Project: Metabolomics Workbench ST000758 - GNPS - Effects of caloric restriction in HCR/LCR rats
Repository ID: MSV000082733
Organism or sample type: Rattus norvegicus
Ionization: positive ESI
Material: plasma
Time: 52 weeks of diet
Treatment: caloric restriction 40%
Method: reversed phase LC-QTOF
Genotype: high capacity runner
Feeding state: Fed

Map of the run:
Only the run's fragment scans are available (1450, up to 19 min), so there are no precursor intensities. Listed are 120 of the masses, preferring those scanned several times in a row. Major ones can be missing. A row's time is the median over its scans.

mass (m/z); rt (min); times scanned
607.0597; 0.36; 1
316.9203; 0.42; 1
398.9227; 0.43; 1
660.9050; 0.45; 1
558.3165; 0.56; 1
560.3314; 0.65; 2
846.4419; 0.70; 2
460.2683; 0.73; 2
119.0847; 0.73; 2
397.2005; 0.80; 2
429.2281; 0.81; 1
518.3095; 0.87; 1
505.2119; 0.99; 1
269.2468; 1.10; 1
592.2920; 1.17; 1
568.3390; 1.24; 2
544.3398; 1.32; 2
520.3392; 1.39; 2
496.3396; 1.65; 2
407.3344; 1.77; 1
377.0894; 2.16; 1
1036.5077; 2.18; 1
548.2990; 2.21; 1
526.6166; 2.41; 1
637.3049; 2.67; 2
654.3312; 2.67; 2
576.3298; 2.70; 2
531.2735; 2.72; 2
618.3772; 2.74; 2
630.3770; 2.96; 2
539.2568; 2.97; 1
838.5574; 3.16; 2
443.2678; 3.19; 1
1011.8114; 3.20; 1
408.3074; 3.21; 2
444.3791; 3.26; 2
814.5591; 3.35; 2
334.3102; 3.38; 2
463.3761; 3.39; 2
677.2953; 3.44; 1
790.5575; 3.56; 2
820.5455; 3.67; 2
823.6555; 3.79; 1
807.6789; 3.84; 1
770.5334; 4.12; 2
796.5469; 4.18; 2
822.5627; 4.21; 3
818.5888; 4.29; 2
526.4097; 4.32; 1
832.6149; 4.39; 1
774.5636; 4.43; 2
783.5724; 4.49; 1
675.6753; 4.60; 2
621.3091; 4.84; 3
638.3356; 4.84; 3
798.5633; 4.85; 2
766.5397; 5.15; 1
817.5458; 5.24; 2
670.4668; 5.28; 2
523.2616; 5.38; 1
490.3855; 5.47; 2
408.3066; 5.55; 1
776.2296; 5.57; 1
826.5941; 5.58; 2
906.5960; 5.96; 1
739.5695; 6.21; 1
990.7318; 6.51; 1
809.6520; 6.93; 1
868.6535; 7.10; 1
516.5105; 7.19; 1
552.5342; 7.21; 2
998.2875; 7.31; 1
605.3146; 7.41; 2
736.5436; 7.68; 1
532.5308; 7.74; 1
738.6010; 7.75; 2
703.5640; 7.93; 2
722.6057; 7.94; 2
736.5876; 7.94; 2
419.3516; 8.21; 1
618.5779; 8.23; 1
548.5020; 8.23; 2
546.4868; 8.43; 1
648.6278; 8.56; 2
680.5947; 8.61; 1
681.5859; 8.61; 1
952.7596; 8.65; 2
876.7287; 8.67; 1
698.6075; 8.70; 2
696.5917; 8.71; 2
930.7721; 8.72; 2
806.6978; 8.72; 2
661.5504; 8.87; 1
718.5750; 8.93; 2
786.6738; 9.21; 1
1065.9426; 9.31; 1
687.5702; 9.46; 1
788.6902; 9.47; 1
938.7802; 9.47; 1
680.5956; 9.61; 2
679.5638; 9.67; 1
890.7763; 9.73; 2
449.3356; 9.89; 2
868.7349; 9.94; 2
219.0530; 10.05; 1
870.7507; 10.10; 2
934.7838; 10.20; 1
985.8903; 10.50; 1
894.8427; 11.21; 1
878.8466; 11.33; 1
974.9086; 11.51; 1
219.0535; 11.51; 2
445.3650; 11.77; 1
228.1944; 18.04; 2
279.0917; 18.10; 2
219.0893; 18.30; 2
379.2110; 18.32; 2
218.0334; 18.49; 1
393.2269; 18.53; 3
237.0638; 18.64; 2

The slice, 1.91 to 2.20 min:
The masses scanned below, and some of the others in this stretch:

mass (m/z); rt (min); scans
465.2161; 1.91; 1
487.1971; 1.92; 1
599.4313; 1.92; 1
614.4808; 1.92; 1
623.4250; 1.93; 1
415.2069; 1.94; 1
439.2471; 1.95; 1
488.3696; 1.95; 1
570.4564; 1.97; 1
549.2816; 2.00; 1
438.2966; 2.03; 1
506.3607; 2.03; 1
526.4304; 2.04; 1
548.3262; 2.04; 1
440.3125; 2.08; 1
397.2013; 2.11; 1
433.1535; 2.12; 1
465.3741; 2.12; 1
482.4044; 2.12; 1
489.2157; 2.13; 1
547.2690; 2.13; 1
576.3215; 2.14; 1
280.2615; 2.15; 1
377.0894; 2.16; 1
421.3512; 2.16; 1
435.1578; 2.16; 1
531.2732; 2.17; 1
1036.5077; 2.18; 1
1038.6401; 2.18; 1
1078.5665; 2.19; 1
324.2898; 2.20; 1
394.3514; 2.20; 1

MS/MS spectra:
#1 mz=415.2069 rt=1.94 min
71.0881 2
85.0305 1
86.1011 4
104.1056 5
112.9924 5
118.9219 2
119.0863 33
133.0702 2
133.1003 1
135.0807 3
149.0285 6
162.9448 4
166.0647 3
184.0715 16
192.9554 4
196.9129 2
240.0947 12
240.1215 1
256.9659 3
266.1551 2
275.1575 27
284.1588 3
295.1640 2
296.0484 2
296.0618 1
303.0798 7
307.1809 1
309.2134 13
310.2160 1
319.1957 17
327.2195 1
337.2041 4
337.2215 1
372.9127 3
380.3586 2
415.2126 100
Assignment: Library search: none. No formula scored well. Fragments with one fitting formula: 135.0807 C9H11O+, 119.0863 C9H11+.

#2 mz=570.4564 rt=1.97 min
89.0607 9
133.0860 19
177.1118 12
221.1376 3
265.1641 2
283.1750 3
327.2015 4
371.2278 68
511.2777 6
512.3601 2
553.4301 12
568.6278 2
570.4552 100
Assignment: Likely formula C29H60O9 ([M+NH4]+, ion C29H64NO9+). (p = 0.96). Likely class: Organooxygen compounds.
Possible structures for C29H60O9 [M+NH4]+ (probability):
- CCCCCCCCCCCC(C)OCCOCCOCCOCCOCCOCCOCCOCCO (0.23)
- CCCCCCCCCCCCCOCCOCCOCCOCCOCCOCCOCCOCCO (0.06)
- CCCCCCC(CCCCCC)OCCOCCOCCOCCOCCOCCOCCOCCO (in silico) (0.03)
- not listed (0.68)
Peak assignments:
- 133.0860 C6H13O3+
- 177.1118 C8H17O4+
- 221.1376 C10H21O5+
- 283.1750 C12H27O7+
- 327.2015 C14H31O8+
- 371.2278 C16H35O9+ (loss of C13H29N)
- 553.4301 C29H61O9+ (loss of NH3)
- 570.4552 precursor

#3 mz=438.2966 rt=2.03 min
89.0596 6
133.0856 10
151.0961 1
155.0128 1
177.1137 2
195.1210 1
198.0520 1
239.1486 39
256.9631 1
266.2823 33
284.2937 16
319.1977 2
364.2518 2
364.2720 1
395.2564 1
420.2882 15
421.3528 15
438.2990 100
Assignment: Best ion formula, uncertain: C21H45NO6P+.

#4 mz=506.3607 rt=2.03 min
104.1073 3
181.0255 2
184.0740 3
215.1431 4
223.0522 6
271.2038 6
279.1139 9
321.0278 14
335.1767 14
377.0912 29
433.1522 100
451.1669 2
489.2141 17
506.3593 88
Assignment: Best ion formula, uncertain: C26H53NO6P+. Much of the strong signal is not assigned to this ion.

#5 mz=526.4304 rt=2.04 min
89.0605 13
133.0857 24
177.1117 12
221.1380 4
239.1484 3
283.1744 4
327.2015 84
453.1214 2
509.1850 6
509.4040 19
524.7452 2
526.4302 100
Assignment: Likely formula C27H56O8 ([M+NH4]+, ion C27H60NO8+). (p = 0.92). Likely class: Organooxygen compounds.
Peak assignments:
- 283.1744 C12H27O7+
- 327.2015 C14H31O8+ (loss of C13H29N)
- 509.4040 C27H57O8+ (loss of NH3)
- 526.4302 precursor

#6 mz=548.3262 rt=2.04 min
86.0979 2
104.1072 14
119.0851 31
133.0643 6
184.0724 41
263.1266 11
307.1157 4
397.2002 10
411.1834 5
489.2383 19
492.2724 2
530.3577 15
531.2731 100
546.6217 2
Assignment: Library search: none. No formula scored well. Fragments with one fitting formula: 119.0851 C9H11+, 104.1072 C5H14NO+.

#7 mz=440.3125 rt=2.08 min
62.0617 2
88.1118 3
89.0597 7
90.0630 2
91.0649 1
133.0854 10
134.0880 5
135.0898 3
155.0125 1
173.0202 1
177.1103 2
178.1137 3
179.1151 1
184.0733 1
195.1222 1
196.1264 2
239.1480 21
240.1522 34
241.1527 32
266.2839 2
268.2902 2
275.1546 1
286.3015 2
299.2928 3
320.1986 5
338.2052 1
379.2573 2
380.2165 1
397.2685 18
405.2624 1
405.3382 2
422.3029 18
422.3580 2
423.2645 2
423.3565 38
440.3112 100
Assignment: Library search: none. No formula scored well. Precursor loses H2O to 422.3029. Fragments with one fitting formula: 89.0597 C4H9O2+, 88.1118 C5H14N+. Commonly read as 89.0597 (polyethylene glycol unit), though other structures fit.

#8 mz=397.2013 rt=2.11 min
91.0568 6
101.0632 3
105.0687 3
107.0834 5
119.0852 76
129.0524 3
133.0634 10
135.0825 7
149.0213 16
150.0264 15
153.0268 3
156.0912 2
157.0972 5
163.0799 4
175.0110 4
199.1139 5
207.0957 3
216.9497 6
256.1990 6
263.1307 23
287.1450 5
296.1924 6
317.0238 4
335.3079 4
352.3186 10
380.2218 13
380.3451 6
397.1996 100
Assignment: Best ion formula, uncertain: C24H29O5+. This scan alone may not settle the call.

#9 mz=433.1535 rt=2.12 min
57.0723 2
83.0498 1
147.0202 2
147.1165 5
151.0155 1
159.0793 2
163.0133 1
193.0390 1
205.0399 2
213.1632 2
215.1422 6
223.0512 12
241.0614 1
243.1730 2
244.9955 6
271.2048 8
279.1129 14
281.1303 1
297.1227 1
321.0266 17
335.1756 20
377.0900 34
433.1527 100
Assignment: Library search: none. No formula scored well. Precursor loses C4H8 to 377.0900. Fragments with one fitting formula: 147.1165 C11H15+.

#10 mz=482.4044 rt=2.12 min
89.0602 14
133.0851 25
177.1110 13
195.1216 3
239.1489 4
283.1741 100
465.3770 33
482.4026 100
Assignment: Likely formula C25H52O7 ([M+NH4]+, ion C25H56NO7+). (p = 0.94).
Possible structures for C25H52O7 [M+NH4]+ (probability):
- CCCCCCCCCCCCCOCCOCCOCCOCCOCCOCCO (0.22)
- CCCCCCCCCCCC(C)OCCOCCOCCOCCOCCOCCO (in silico) (0.10)
- not listed (0.68)
Peak assignments:
- 239.1489 C10H23O6+
- 283.1741 C12H27O7+ (loss of C13H29N)
- 465.3770 C25H53O7+ (loss of NH3)
- 482.4026 precursor

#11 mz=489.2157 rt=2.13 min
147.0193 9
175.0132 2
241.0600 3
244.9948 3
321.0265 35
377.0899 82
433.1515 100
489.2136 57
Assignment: Best ion formula, uncertain: C23H39O7P2+. Another ion of the same compound would help confirm this. (p = 0.74).
Peak assignments:
- 377.0899 C15H23O7P2+ (loss of C8H16)
- 433.1515 C19H31O7P2+ (loss of C4H8)
- 489.2136 precursor

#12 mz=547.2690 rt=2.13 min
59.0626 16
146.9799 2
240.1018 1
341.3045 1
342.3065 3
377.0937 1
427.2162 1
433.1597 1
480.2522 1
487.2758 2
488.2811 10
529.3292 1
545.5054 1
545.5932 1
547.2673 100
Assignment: Best ion formula, uncertain: C25H45N2O7P2+. Another ion of the same compound would help confirm this.

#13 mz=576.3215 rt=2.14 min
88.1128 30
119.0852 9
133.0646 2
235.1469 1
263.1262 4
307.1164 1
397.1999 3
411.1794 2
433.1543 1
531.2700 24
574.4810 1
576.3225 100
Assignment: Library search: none. No formula scored well. Fragments with one fitting formula: 119.0852 C9H11+, 88.1128 C5H14N+.

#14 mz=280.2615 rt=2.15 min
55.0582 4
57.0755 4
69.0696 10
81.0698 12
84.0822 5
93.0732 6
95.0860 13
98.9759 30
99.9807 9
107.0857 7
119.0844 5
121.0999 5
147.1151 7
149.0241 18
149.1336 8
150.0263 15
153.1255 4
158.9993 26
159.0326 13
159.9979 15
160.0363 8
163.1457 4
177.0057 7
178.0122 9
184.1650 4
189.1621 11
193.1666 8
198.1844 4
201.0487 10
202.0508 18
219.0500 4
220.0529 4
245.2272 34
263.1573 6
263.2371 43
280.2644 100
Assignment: Best ion formula, uncertain: C18H34NO+.

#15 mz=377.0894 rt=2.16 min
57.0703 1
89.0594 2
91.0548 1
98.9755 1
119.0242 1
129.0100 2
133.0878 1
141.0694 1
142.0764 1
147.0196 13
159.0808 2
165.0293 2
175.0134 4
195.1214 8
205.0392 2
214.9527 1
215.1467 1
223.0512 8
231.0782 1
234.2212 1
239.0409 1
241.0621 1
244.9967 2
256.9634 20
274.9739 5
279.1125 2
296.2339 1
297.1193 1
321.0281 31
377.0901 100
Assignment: Reads as iron adduct ion (FeC17H23NO5+). (p = 0.82)

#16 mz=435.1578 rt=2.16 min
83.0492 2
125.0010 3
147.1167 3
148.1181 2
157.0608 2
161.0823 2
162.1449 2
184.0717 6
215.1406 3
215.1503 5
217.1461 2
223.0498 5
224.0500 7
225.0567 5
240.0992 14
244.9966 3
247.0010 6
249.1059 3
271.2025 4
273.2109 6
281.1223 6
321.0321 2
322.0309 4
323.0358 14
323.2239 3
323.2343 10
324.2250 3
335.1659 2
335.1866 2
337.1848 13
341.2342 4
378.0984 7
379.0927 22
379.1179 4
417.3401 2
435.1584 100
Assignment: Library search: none. No formula scored well. Fragments with one fitting formula: 157.0608 C6H9N2O3+, 147.1167 C11H15+.

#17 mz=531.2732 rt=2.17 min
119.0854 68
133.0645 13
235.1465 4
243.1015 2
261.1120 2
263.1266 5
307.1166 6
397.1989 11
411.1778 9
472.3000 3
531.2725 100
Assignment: Best ion formula, uncertain: C33H39O6+. Another ion of the same compound would help confirm this. (p = 0.87).
Peak assignments:
- 119.0854 C9H11+
- 133.0645 C9H9O+
- 263.1266 C15H19O4+
- 307.1166 C16H19O6+
- 397.1989 C24H29O5+ (loss of C9H10O)
- 411.1778 C24H27O6+ (loss of C9H12)
- 531.2725 precursor

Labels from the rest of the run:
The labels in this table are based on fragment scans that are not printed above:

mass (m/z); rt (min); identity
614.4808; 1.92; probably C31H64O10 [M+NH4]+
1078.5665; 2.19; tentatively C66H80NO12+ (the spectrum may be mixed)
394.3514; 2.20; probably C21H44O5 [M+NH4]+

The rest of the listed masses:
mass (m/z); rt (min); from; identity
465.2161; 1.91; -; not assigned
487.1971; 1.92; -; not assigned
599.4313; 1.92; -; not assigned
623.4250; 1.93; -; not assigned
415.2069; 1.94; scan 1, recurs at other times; not assigned (perhaps background, or a peak's tail)
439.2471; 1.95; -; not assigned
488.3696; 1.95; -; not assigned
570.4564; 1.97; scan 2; probably C29H60O9 [M+NH4]+
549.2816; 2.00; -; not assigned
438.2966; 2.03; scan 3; tentatively C21H45NO6P+
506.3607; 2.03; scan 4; tentatively C26H53NO6P+ (the spectrum may be mixed)
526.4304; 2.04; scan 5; probably C27H56O8 [M+NH4]+
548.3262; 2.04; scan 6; not assigned
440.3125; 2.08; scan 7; not assigned
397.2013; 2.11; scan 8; tentatively C24H29O5+
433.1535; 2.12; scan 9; not assigned
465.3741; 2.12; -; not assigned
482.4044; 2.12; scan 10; probably C25H52O7 [M+NH4]+
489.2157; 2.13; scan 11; tentatively C23H39O7P2+
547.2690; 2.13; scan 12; tentatively C25H45N2O7P2+
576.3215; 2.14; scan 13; not assigned
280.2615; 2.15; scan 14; tentatively C18H34NO+
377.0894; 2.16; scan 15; probably an iron adduct ion
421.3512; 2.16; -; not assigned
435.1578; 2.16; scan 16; not assigned
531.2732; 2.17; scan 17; tentatively C33H39O6+
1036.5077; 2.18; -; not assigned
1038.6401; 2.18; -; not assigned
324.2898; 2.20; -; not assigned